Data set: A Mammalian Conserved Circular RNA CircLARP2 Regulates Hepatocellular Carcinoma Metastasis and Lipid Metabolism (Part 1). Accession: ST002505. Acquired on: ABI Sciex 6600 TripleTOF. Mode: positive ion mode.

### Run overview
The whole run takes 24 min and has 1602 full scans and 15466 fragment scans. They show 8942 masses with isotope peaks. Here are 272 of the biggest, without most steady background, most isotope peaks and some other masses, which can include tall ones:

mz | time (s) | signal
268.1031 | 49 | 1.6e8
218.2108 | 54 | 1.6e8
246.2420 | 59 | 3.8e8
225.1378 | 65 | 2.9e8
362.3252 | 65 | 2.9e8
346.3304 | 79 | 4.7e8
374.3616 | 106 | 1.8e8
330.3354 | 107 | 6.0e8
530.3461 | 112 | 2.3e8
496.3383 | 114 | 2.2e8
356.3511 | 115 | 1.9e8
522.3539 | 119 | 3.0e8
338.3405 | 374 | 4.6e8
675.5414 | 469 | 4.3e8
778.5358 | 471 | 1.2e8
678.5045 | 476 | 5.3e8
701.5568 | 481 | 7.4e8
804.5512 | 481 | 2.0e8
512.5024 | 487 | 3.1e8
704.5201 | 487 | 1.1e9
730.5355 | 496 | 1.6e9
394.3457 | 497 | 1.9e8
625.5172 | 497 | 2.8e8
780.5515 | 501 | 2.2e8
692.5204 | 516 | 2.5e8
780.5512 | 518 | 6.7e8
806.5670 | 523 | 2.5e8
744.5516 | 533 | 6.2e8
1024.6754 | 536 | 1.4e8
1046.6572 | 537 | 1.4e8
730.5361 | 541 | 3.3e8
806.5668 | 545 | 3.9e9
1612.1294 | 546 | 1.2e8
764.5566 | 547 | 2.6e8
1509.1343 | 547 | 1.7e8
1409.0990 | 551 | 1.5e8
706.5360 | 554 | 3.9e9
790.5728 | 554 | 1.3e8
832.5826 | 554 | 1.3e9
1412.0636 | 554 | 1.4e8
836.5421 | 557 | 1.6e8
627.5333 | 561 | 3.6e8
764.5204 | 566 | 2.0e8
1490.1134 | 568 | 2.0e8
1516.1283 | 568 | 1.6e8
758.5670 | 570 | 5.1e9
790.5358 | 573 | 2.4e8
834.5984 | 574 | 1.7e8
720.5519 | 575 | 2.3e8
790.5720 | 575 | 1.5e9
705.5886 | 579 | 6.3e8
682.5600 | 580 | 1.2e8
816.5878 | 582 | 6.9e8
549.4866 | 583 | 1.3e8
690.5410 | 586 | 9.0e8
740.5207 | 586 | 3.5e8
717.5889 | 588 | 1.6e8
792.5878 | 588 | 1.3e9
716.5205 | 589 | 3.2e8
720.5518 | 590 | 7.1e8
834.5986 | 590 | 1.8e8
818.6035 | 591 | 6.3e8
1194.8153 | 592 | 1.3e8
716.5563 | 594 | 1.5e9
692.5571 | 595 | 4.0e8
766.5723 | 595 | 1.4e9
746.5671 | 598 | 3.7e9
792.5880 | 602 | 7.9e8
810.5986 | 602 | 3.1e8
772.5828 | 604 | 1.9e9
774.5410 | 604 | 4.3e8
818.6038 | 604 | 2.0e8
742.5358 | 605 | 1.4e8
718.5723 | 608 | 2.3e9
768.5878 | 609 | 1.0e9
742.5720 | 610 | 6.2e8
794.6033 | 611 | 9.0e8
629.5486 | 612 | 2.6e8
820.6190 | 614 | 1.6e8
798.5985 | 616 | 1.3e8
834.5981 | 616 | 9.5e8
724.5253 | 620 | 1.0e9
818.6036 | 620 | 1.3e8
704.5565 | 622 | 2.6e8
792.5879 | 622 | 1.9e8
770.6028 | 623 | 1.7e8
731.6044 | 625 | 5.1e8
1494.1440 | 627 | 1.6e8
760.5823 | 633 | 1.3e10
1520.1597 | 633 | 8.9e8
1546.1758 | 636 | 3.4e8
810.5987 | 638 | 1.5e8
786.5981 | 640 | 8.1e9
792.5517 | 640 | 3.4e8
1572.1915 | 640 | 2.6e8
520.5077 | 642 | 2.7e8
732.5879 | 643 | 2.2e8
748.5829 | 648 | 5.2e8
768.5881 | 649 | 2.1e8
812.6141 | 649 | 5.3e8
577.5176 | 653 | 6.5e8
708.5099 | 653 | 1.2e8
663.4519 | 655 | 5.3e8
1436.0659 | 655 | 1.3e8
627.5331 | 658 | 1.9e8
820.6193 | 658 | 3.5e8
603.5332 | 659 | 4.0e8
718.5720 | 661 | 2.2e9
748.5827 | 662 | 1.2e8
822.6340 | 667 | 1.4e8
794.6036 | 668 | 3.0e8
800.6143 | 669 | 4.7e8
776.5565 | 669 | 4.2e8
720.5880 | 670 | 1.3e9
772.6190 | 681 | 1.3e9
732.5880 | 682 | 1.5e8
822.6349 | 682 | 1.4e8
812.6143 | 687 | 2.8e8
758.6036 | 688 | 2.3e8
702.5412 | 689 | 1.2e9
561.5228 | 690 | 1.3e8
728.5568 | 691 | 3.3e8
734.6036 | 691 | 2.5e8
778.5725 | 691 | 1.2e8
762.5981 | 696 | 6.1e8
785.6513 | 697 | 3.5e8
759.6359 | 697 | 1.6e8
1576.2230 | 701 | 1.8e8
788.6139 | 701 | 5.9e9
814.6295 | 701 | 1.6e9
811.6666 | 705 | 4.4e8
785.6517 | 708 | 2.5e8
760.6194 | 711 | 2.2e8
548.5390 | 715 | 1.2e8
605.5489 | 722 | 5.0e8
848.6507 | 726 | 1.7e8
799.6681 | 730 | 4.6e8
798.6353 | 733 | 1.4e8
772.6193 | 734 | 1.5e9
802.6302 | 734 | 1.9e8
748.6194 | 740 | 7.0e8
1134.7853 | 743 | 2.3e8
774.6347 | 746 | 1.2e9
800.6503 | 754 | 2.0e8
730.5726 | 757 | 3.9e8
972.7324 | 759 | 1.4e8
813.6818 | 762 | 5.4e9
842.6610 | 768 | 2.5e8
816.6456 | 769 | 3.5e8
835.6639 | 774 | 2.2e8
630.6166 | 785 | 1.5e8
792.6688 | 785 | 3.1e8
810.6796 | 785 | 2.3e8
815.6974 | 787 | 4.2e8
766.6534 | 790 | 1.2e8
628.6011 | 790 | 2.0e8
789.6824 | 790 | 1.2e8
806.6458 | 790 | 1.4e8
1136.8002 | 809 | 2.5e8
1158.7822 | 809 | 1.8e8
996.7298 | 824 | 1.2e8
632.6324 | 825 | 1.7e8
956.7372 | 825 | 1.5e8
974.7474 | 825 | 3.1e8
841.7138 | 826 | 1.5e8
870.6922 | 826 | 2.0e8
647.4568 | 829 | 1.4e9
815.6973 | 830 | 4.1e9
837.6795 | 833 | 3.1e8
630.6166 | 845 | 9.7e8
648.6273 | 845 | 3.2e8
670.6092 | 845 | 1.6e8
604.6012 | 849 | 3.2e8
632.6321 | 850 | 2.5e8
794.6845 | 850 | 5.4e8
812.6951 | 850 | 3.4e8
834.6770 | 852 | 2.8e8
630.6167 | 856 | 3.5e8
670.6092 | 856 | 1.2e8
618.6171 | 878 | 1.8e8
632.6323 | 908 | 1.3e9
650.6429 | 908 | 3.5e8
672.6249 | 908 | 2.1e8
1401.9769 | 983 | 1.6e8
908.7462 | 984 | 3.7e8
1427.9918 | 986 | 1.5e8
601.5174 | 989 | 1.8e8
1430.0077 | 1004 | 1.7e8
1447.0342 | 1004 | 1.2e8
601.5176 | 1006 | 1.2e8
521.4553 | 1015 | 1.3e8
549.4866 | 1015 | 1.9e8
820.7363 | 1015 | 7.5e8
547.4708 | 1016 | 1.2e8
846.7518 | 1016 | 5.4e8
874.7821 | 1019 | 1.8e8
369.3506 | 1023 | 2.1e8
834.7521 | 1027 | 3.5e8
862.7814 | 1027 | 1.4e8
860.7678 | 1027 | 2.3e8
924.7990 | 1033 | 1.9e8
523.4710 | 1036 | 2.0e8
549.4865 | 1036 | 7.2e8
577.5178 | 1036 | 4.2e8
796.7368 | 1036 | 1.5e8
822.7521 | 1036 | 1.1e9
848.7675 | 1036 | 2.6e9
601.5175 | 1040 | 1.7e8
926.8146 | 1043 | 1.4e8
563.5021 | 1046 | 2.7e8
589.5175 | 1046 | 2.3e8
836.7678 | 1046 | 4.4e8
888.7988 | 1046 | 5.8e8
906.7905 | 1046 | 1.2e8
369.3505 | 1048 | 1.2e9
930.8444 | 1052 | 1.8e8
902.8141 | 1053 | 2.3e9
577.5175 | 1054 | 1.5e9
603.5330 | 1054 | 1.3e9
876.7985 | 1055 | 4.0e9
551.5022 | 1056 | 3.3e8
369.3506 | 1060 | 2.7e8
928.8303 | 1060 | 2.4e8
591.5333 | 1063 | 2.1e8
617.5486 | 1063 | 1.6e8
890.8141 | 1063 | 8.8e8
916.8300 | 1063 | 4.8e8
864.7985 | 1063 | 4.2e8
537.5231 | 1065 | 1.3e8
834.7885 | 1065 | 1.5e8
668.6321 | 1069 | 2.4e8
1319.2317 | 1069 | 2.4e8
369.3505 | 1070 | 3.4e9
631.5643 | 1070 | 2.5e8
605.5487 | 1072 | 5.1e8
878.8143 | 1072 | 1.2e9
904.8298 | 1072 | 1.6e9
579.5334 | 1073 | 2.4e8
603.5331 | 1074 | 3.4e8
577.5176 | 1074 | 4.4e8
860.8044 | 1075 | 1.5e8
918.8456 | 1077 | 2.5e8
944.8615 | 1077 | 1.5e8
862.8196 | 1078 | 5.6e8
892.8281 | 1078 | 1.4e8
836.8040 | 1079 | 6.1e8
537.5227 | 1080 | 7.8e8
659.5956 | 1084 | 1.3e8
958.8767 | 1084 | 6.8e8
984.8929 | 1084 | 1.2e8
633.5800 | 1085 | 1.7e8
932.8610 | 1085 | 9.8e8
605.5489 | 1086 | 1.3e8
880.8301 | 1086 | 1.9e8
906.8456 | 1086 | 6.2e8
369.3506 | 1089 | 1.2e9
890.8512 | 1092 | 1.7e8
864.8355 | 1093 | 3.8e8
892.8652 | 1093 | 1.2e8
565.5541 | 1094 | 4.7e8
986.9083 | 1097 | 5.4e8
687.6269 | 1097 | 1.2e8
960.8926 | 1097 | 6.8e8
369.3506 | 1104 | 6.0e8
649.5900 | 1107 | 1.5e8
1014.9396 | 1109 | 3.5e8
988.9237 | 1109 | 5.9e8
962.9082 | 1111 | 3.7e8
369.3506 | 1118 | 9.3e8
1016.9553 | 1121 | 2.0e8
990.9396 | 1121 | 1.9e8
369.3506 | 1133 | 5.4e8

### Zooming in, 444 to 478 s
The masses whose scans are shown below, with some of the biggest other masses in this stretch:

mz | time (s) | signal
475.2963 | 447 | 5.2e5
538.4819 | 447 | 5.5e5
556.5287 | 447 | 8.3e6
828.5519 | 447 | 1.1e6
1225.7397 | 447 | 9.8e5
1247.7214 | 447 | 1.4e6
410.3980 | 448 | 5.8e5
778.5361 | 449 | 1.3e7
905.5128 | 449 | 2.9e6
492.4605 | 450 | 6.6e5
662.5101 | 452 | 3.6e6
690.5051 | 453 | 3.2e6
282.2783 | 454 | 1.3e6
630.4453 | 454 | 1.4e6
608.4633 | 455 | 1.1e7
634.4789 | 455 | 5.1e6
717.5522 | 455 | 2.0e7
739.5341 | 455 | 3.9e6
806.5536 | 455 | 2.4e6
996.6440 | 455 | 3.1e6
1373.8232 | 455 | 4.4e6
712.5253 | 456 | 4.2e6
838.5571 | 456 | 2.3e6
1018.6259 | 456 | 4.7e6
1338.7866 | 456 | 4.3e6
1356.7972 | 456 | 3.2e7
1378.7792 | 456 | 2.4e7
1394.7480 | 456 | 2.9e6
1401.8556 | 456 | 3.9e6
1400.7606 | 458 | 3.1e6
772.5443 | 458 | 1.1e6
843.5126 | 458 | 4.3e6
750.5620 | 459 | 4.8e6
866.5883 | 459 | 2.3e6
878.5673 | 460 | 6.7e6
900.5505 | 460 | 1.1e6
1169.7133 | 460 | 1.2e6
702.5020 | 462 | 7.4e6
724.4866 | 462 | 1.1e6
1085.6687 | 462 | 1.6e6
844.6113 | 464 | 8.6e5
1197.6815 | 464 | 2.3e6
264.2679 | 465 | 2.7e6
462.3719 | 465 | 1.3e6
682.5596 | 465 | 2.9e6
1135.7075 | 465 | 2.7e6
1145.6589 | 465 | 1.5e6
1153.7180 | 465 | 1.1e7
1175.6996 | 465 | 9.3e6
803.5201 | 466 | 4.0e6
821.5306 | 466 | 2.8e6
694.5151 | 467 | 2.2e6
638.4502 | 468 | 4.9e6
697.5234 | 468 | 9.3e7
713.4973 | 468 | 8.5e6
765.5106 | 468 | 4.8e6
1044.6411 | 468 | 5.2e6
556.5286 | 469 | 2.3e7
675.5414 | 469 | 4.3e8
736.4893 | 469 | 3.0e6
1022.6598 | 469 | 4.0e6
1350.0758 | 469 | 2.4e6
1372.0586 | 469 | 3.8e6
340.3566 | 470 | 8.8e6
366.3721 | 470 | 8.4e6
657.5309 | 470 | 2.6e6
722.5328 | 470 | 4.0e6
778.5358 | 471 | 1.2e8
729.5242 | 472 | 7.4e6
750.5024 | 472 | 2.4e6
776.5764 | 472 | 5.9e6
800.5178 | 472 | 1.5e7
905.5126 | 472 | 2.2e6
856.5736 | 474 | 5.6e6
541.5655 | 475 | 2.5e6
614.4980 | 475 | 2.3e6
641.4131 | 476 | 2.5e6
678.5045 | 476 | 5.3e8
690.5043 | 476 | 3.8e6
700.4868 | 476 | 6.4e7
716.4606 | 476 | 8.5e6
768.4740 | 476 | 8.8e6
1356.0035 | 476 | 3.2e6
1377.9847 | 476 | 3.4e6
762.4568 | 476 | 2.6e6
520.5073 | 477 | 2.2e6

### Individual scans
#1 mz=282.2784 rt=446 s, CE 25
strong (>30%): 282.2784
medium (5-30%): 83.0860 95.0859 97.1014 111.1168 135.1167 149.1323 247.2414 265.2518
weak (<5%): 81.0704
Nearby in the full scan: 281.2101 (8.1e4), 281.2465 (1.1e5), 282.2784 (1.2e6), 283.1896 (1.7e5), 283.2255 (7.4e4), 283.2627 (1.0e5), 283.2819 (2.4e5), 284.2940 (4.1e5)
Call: Mass differences fit NH3 to 265.2518, H2O + NH3 to 247.2414. Tentatively the lipid FA 18:1 amide (C18H35NO, [M+H]+).

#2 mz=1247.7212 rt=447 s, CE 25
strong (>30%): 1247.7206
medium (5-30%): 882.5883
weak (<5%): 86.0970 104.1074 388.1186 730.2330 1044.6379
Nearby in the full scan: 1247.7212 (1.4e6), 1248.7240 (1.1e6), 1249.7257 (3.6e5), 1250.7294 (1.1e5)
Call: Likely formula C60H108N2O23 ([M+Na]+, ion C60H108N2NaO23+). Another ion of the same compound would help confirm this.

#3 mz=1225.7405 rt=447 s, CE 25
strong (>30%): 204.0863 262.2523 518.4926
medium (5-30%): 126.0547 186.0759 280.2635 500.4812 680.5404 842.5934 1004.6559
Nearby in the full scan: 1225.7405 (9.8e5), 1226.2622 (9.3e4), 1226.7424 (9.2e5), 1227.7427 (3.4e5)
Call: Elutes with scan 2, and the two masses fit one molecule, C60H108N2O23, as [M+Na]+ there and [M+H]+ here. That would make the ion C60H109N2O23+.

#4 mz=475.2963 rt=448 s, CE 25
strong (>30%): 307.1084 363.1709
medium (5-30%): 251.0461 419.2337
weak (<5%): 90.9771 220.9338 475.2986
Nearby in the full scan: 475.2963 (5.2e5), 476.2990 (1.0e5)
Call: Tentatively bis(2,4-ditert-butylphenyl) hydrogen phosphate, CC(C)(C)c1ccc(OP(=O)(O)Oc2ccc(C(C)(C)C)cc2C(C)(C)C)c(C(C)(C)C)c1 (C28H43O4P, [M+H]+). Likely class: Organic phosphoric acids and derivatives.
Structure candidates for C28H43O4P [M+H]+, most likely first:
- bis(2,4-ditert-butylphenyl) hydrogen phosphate, CC(C)(C)c1ccc(OP(=O)(O)Oc2ccc(C(C)(C)C)cc2C(C)(C)C)c(C(C)(C)C)c1: 0.59
- none of these: 0.41

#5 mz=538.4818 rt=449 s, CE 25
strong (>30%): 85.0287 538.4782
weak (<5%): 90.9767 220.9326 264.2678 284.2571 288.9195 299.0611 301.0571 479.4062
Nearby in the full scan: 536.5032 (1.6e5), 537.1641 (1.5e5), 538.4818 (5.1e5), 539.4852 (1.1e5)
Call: Fragments with one fitting formula: 85.0287 C4H5O2+. Formula candidates: C33H64NO4+, score 0.45.

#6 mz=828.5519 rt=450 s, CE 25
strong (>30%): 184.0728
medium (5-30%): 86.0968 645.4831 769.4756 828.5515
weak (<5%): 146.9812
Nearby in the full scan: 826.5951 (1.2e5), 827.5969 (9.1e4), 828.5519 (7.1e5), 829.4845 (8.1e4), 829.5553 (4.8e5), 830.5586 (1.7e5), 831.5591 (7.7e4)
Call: Ion formula probably C46H80NNaO8P+. Likely class: Glycerophospholipids.

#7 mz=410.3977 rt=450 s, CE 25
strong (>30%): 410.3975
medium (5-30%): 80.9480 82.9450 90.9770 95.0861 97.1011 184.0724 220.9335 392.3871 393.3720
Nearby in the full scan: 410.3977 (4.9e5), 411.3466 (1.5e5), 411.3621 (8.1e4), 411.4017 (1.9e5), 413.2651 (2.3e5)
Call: Mass differences fit NH3 to 393.3720. The ion is C26H52NO2+.

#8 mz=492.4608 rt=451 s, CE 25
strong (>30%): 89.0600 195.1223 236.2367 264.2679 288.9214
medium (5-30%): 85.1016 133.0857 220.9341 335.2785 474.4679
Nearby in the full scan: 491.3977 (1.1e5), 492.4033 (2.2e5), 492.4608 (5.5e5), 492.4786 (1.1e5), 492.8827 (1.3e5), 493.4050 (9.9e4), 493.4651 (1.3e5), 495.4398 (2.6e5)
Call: Fragments with one fitting formula: 133.0857 C6H13O3+, 89.0600 C4H9O2+, 85.1016 C6H13+.

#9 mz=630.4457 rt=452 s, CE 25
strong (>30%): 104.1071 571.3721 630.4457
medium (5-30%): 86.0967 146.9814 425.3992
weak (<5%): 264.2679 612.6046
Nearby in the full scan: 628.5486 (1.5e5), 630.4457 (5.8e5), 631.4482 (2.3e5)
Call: Likely the lipid LPC 24:0 (C32H66NO7P, [M+Na]+).

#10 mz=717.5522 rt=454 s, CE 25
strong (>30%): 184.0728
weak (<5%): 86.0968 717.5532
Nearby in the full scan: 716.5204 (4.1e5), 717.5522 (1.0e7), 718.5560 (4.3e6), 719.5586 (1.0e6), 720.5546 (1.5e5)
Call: Likely formula C39H77N2O7P ([M+H]+, ion C39H78N2O7P+).

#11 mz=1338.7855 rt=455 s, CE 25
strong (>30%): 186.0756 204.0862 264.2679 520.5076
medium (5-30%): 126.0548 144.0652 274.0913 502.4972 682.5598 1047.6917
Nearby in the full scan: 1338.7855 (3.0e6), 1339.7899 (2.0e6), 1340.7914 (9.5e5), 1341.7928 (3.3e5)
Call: Likely formula C65H117N3O26 ([M+H-H2O]+, ion C65H116N3O25+). Likely class: Sphingolipids.

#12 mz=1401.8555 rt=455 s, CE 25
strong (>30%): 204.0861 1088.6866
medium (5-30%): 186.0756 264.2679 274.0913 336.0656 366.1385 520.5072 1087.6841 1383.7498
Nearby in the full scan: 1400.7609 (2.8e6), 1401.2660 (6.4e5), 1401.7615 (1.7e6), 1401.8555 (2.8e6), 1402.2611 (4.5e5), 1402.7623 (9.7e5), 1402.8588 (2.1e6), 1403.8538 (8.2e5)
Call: Tentatively GM2 d18:1/18:0, CCCCCCCCCCCCCC=CC(O)C(COC1OC(CO)C(OC2OC(CO)C(OC3OC(CO)C(O)C(O)C3NC(C)=O)C(OC3(C(=O)O)CC(O)C(NC(C)=O)C(C(O)C(O)CO)O3)C2O)C(O)C1O)NC(=O)CCCCCCCCCCCCCCCCC or a related isomer (C67H121N3O26, [M+NH4]+).

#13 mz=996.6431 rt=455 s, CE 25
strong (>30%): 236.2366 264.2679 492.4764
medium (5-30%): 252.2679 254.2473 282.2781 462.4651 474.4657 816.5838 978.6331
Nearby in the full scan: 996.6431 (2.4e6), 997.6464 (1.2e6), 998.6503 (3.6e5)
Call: Likely formula C50H93NO18 ([M+H]+, ion C50H94NO18+). Likely class: Sphingolipids.

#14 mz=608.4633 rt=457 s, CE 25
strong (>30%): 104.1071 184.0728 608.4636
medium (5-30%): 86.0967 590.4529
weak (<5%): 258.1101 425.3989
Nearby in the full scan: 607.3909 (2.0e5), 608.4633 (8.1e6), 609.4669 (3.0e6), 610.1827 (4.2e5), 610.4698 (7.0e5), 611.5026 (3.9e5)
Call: Comes out with scan 9, and the two masses fit one molecule, C32H66NO7P, as [M+Na]+ there and [M+H]+ here. Fragments are those of a lysophosphatidylcholine. Mass fits LPC 24:0, C32H66NO7P, as [M+H]+.

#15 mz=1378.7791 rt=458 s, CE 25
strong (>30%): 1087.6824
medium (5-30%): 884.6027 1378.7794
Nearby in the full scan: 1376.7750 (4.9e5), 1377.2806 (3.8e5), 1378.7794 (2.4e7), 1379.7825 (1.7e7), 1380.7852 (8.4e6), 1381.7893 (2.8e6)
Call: Likely formula C65H117N3O26 ([M+Na]+, ion C65H117N3NaO26+).
Structure candidates for C65H117N3O26 [M+Na]+, most likely first:
- GM2 d18:1/16:0, CCCCCCCCCCCCCC=CC(O)C(COC1OC(CO)C(OC2OC(CO)C(OC3OC(CO)C(O)C(O)C3NC(C)=O)C(OC3(C(=O)O)CC(O)C(NC(C)=O)C(C(O)C(O)CO)O3)C2O)C(O)C1O)NC(=O)CCCCCCCCCCCCCCC: 0.45
- GM2 d20:0/14:1, CCCCC=CCCCCCCCC(=O)NC(COC1OC(CO)C(OC2OC(CO)C(OC3OC(CO)C(O)C(O)C3NC(C)=O)C(OC3(C(=O)O)CC(O)C(NC(C)=O)C(C(O)C(O)CO)O3)C2O)C(O)C1O)C(O)CCCCCCCCCCCCCCCCC: 0.15
- CCCCCCCCCCCCCC=CC(O)C(COC1OC(CO)C(OC2OC(CO)C(OC3OC(COC4(C(=O)O)CC(O)C(NC(C)=O)C(C(O)C(O)CO)O4)C(O)C(O)C3NC(C)=O)C(O)C2O)C(O)C1O)NC(=O)CCCCCCCCCCCCCCC: 0.06
- none of these: 0.34

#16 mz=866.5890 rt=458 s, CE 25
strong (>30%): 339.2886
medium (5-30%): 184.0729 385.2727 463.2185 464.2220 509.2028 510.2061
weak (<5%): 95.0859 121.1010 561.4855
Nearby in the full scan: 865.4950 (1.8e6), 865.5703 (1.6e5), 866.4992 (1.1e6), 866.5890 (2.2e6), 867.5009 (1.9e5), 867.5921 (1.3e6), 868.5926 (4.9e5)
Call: Tentatively the lipid PS 42:5 (C48H84NO10P, [M+H]+).

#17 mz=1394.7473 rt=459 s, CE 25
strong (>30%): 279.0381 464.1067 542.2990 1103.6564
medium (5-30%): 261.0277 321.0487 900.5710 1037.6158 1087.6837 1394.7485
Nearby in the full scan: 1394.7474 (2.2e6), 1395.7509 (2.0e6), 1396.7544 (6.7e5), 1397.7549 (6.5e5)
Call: Appears at about the same time as scan 15, and the two masses fit one molecule, C65H117N3O26, as [M+Na]+ there and [M+K]+ here. That would make the ion C65H117KN3O26+.

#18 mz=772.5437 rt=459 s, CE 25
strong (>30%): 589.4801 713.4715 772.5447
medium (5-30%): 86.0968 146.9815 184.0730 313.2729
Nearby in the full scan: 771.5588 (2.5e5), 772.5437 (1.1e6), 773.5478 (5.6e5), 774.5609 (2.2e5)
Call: Mass differences fit C3H9N to 713.4715. Fragments with one fitting formula: 86.0968 C5H12N+.

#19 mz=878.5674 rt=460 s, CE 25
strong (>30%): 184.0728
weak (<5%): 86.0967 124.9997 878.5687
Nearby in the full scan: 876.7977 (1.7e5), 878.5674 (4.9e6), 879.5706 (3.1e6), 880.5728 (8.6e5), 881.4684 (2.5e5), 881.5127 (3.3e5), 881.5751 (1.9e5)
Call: Likely the lipid PC 44:12 (C52H80NO8P, [M+H]+).

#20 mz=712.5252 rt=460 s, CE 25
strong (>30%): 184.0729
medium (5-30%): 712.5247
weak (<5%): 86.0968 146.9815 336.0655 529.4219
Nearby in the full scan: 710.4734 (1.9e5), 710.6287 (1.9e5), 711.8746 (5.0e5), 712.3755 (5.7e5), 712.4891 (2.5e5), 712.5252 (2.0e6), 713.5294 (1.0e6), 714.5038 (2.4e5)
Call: Ion formula probably C40H75NO7P+.

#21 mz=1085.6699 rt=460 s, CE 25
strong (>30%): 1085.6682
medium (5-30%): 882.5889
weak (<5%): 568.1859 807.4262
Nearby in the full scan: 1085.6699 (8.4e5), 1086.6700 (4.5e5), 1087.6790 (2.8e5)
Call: Likely formula C54H98N2O18 ([M+Na]+, ion C54H98N2NaO18+).
Structure candidates for C54H98N2O18 [M+Na]+, most likely first:
- GA2 d18:1/16:1, CCCCCCC=CCCCCCCCC(=O)NC(COC1OC(CO)C(OC2OC(CO)C(OC3OC(CO)C(O)C(O)C3NC(C)=O)C(O)C2O)C(O)C1O)C(O)C=CCCCCCCCCCCCCC: 0.19
- none of these: 0.81

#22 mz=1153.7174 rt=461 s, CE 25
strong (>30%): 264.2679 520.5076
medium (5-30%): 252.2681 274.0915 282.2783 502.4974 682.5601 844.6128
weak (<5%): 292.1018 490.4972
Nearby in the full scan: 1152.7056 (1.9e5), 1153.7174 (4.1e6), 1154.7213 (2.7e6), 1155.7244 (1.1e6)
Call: Tentatively GM3 d18:1/16:0, CCCCCCCCCCCCCC=CC(O)C(COC1OC(CO)C(OC2OC(CO)C(O)C(OC3(C(=O)O)CC(O)C(NC(C)=O)C(C(O)C(O)CO)O3)C2O)C(O)C1O)NC(=O)CCCCCCCCCCCCCCC or a related isomer (C57H104N2O21, [M+H]+). Likely class: Sphingolipids.

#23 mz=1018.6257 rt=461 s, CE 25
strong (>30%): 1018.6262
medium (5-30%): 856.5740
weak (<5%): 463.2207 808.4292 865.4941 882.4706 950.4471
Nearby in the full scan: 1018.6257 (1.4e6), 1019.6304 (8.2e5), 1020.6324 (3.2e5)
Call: Appears at about the same time as scan 13, and together they fit one molecule, C50H93NO18, as [M+H]+ there and [M+Na]+ here. Mass differences fit C6H10O5 to 856.5740. Tentatively CCCCCCCC=CC(O)C(COC1OC(CO)C(OC2OC(CO)C(OC3OC(CO)C(O)C(O)C3O)C(O)C2O)C(O)C1O)NC(=O)CCCCCCCCCCCCCCCCCCC or a related isomer (C50H93NO18, [M+Na]+). Likely class: Sphingolipids. Another ion of the same compound would help confirm this.

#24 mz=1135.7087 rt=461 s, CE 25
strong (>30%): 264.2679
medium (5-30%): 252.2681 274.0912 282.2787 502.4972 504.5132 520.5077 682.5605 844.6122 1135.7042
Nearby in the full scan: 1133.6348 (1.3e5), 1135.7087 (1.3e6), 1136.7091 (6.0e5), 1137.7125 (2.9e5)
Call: Elutes with scan 22, and the two masses fit one molecule, C57H104N2O21, as [M+H]+ there and [M+H-H2O]+ here. Tentatively GM3 d18:1/16:0, CCCCCCCCCCCCCC=CC(O)C(COC1OC(CO)C(OC2OC(CO)C(O)C(OC3(C(=O)O)CC(O)C(NC(C)=O)C(C(O)C(O)CO)O3)C2O)C(O)C1O)NC(=O)CCCCCCCCCCCCCCC or a related isomer (C57H104N2O21, [M+H-H2O]+). Likely class: Sphingolipids.
Structure candidates for C57H104N2O21 [M+H-H2O]+, most likely first:
- GM3 d18:1/16:0, CCCCCCCCCCCCCC=CC(O)C(COC1OC(CO)C(OC2OC(CO)C(O)C(OC3(C(=O)O)CC(O)C(NC(C)=O)C(C(O)C(O)CO)O3)C2O)C(O)C1O)NC(=O)CCCCCCCCCCCCCCC: 0.30
- none of these: 0.70

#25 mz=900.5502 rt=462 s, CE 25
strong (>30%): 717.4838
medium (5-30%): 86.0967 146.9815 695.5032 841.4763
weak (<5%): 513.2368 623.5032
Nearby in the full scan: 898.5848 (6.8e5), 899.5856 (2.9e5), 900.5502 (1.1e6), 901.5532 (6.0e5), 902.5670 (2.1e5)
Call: Elutes with scan 19, and together they fit one molecule, C52H80NO8P, as [M+H]+ there and [M+Na]+ here. Likely the lipid PC 44:12 (C52H80NO8P, [M+Na]+).

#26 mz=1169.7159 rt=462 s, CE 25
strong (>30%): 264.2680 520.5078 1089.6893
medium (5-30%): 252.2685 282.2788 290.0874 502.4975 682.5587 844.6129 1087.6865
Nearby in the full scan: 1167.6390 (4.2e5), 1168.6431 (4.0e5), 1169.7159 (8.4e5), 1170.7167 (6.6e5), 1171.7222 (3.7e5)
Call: Ion formula probably C57H105N2O22+.

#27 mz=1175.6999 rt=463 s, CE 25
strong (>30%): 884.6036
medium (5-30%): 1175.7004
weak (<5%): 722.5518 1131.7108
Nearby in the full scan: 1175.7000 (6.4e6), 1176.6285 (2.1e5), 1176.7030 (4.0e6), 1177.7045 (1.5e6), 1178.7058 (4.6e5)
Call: Appears at about the same time as scan 22, and together they fit one molecule, C57H104N2O21, as [M+H]+ there and [M+Na]+ here. That would make the ion C57H104N2NaO21+.

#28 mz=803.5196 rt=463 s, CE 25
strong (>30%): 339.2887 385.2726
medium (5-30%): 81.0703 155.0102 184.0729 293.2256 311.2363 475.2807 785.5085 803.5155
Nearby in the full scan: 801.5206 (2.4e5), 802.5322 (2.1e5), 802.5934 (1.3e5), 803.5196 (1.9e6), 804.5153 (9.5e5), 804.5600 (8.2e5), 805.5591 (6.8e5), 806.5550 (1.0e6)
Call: Ion formula probably C46H76O9P+. Another ion of the same compound would help confirm this.

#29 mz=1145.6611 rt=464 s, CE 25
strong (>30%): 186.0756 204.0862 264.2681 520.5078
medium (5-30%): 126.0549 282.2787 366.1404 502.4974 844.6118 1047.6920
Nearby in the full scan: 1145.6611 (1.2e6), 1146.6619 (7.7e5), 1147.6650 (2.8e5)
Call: Fragments with one fitting formula: 126.0549 C6H8NO2+.

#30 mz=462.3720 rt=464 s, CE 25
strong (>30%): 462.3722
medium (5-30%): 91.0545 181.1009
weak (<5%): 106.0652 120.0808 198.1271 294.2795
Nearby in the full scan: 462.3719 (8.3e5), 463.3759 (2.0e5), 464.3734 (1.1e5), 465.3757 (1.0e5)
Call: Likely the lipid FA 18:1 amide of dibenzylamine (C32H47NO, [M+H]+).

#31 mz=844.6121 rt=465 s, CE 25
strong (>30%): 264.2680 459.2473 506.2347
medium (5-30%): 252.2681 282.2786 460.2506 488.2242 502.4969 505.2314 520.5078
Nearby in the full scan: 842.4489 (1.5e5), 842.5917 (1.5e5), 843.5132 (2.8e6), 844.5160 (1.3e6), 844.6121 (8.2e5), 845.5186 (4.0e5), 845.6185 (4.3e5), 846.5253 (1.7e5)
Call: Tentatively the lipid Hex2Cer 34:1;O2 (C46H87NO13, [M+H-H2O]+). The spectrum may be mixed.

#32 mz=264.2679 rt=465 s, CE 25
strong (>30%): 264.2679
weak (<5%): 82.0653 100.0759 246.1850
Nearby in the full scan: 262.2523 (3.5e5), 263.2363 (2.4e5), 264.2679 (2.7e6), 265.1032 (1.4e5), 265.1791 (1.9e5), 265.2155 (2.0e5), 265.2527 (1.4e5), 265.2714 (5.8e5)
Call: The ion is C18H34N+. Possibly formed in the source.

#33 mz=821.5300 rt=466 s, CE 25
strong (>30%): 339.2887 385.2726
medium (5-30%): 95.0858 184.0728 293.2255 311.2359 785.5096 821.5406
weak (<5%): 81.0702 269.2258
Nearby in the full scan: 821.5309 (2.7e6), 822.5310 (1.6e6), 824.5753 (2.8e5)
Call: Likely formula C46H77O10P ([M+H]+, ion C46H78O10P+).

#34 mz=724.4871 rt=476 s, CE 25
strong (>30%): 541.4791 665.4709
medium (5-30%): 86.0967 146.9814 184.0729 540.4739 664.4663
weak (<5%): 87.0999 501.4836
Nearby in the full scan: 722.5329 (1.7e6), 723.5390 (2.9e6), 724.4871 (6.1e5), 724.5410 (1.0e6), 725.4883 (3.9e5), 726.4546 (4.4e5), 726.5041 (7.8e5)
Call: Ion formula probably C38H72NNaO8P+. The spectrum may be mixed.

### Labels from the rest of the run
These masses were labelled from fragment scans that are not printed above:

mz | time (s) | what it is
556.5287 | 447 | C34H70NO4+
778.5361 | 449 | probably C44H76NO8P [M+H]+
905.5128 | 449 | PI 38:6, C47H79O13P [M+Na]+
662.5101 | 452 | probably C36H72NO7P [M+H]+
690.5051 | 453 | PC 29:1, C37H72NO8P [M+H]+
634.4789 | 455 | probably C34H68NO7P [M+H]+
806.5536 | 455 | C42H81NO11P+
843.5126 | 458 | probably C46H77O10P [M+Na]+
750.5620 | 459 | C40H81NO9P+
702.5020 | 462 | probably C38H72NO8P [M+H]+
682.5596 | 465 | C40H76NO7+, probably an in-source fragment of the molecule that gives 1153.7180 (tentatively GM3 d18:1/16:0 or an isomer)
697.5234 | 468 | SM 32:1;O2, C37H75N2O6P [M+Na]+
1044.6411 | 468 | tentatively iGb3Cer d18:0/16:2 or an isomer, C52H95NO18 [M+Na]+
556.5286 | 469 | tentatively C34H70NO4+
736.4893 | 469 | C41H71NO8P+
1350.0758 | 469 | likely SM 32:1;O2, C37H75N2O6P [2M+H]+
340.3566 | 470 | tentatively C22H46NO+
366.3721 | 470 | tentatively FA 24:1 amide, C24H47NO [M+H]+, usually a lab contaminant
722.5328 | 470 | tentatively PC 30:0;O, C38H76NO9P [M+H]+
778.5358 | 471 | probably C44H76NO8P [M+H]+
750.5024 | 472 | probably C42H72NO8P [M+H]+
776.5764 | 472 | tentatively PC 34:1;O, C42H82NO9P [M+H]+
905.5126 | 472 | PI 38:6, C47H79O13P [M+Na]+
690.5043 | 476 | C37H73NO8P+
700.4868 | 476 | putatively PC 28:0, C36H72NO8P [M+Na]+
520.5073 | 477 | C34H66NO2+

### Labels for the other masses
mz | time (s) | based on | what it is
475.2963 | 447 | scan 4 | tentatively bis(2,4-ditert-butylphenyl) hydrogen phosphate, C28H43O4P [M+H]+, usually a lab contaminant
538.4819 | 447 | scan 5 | unlabelled
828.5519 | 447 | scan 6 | tentatively C46H80NNaO8P+
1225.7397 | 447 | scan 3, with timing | probably [M+H]+ of the molecule that gives 1247.7214 (C60H108N2O23)
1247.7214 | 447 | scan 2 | probably C60H108N2O23 [M+Na]+
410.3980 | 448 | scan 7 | probably C26H52NO2+
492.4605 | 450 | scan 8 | unlabelled
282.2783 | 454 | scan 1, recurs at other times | tentatively FA 18:1 amide, C18H35NO [M+H]+, usually a lab contaminant (perhaps background, or a peak's tail)
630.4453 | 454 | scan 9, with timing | probably [M+Na]+ of the molecule that gives 608.4633 (LPC 24:0)
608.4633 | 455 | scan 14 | LPC 24:0, C32H66NO7P [M+H]+
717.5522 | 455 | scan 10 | probably C39H77N2O7P [M+H]+
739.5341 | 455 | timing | probably [M+Na]+ of the molecule that gives 717.5522 (C39H77N2O7P)
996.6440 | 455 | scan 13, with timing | probably [M+H]+ of the molecule that gives 1018.6259 (C50H93NO18)
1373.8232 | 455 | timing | probably [M+NH4]+ of the molecule that gives 1378.7792 (C65H117N3O26)
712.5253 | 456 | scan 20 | tentatively C40H75NO7P+
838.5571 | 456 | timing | probably [M+NH4]+ of the molecule that gives 843.5126 (C46H77O10P)
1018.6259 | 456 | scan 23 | tentatively CCCCCCCC=CC(O)C(COC1OC(CO)C(OC2OC(CO)C(OC3OC(CO)C(O)C(O)C3O)C(O)C2O)C(O)C1O)NC(=O)CCCCCCCCCCCCCCCCCCC or an isomer, C50H93NO18 [M+Na]+
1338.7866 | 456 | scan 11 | probably C65H117N3O26 [M+H-H2O]+
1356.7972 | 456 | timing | probably [M+H]+ of the molecule that gives 1378.7792 (C65H117N3O26)
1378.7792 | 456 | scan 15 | probably C65H117N3O26 [M+Na]+
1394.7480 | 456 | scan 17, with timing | probably [M+K]+ of the molecule that gives 1378.7792 (C65H117N3O26)
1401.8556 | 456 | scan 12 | tentatively GM2 d18:1/18:0 or an isomer, C67H121N3O26 [M+NH4]+
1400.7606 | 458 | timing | probably [M+2Na-H]+ of the molecule that gives 1378.7792 (C65H117N3O26)
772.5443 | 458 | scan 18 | unlabelled
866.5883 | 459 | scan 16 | tentatively PS 42:5, C48H84NO10P [M+H]+
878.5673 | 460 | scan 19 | likely PC 44:12, C52H80NO8P [M+H]+
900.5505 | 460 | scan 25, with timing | probably [M+Na]+ of the molecule that gives 878.5673 (likely PC 44:12)
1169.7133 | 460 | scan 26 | tentatively C57H105N2O22+
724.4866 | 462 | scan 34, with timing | probably [M+Na]+ of the molecule that gives 702.5020 (C38H72NO8P)
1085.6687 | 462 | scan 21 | probably C54H98N2O18 [M+Na]+
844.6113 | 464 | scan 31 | tentatively Hex2Cer 34:1;O2, C46H87NO13 [M+H-H2O]+ (the spectrum may be mixed)
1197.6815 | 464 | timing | probably [M+2Na-H]+ of the molecule that gives 1153.7180 (tentatively GM3 d18:1/16:0 or an isomer)
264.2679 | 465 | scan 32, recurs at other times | probably C18H34N+ (perhaps background, or a peak's tail)
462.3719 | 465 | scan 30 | likely FA 18:1 amide of dibenzylamine, C32H47NO [M+H]+, usually a lab contaminant
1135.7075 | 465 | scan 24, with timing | probably [M+H-H2O]+ of the molecule that gives 1153.7180 (tentatively GM3 d18:1/16:0 or an isomer)
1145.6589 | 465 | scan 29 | unlabelled
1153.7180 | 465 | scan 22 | tentatively GM3 d18:1/16:0 or an isomer, C57H104N2O21 [M+H]+
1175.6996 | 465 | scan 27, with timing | probably [M+Na]+ of the molecule that gives 1153.7180 (tentatively GM3 d18:1/16:0 or an isomer)
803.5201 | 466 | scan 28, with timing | probably [M+H-H2O]+ of the molecule that gives 821.5306 (C46H77O10P)
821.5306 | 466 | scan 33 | probably C46H77O10P [M+H]+
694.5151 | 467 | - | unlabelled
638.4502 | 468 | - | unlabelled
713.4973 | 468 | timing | probably [M+K]+ of the molecule that gives 697.5234 (SM 32:1;O2)
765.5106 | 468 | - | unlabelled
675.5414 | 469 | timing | probably [M+H]+ of the molecule that gives 697.5234 (SM 32:1;O2)
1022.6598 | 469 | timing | probably [M+H]+ of the molecule that gives 1044.6411 (tentatively iGb3Cer d18:0/16:2 or an isomer)
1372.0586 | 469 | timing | probably [2M+Na]+ of the molecule that gives 697.5234 (SM 32:1;O2)
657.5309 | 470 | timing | probably [M+H-H2O]+ of the molecule that gives 1350.0758 (likely SM 32:1;O2)
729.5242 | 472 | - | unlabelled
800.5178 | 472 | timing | probably [M+Na]+ of the molecule that gives 778.5358 (C44H76NO8P)
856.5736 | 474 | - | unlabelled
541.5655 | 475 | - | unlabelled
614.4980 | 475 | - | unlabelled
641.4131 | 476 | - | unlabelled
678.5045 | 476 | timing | probably [M+H]+ of the molecule that gives 700.4868 (putatively PC 28:0)
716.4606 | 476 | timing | probably [M+K]+ of the molecule that gives 700.4868 (putatively PC 28:0)
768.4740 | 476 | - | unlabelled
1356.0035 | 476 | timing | probably [2M+H]+ of the molecule that gives 700.4868 (putatively PC 28:0)
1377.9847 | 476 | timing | probably [2M+Na]+ of the molecule that gives 700.4868 (putatively PC 28:0)
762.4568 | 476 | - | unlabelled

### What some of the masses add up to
- At 447 s, 2 masses probably come from one molecule, C60H108N2O23: 1247.7214 [M+Na]+ and 1225.7397 [M+H]+.
- At 455 s, 2 masses probably come from one molecule, LPC 24:0 (C32H66NO7P): 608.4633 [M+H]+ and 630.4453 [M+Na]+.
- At 455 s, 2 masses probably come from one molecule, C39H77N2O7P: 717.5522 [M+H]+ and 739.5341 [M+Na]+.
- At 456 s, 2 masses probably come from one molecule, tentatively CCCCCCCC=CC(O)C(COC1OC(CO)C(OC2OC(CO)C(OC3OC(CO)C(O)C(O)C3O)C(O)C2O)C(O)C1O)NC(=O)CCCCCCCCCCCCCCCCCCC or an isomer (C50H93NO18): 1018.6259 [M+Na]+ and 996.6440 [M+H]+.
- At 456 s, 5 masses probably come from one molecule, C65H117N3O26: 1378.7792 [M+Na]+, 1356.7972 [M+H]+, 1373.8232 [M+NH4]+, 1394.7480 [M+K]+ and 1400.7606 [M+2Na-H]+.
- At 458 s, 2 masses probably come from one molecule, C46H77O10P: 843.5126 [M+Na]+ and 838.5571 [M+NH4]+.
- At 460 s, 2 masses probably come from one molecule, likely PC 44:12 (C52H80NO8P): 878.5673 [M+H]+ and 900.5505 [M+Na]+.
- At 462 s, 2 masses probably come from one molecule, C38H72NO8P: 702.5020 [M+H]+ and 724.4866 [M+Na]+.
- At 465 s, 5 masses probably come from one molecule, tentatively GM3 d18:1/16:0 or an isomer (C57H104N2O21): 1153.7180 [M+H]+, 1175.6996 [M+Na]+, 1135.7075 [M+H-H2O]+, 1197.6815 [M+2Na-H]+ and 682.5596 fragment.
- At 466 s, 2 masses probably come from one molecule, C46H77O10P: 821.5306 [M+H]+ and 803.5201 [M+H-H2O]+.
- At 468 s, 4 masses probably come from one molecule, SM 32:1;O2 (C37H75N2O6P): 697.5234 [M+Na]+, 675.5414 [M+H]+, 713.4973 [M+K]+ and 1372.0586 [2M+Na]+.
- At 468 s, 2 masses probably come from one molecule, tentatively iGb3Cer d18:0/16:2 or an isomer (C52H95NO18): 1044.6411 [M+Na]+ and 1022.6598 [M+H]+.
- At 469 s, 2 masses probably come from one molecule, likely SM 32:1;O2 (C37H75N2O6P): 1350.0758 [2M+H]+ and 657.5309 [M+H-H2O]+.
- At 471 s, 2 masses probably come from one molecule, C44H76NO8P: 778.5358 [M+H]+ and 800.5178 [M+Na]+.
- At 476 s, 5 masses probably come from one molecule, putatively PC 28:0 (C36H72NO8P): 700.4868 [M+Na]+, 678.5045 [M+H]+, 716.4606 [M+K]+, 1356.0035 [2M+H]+ and 1377.9847 [2M+Na]+.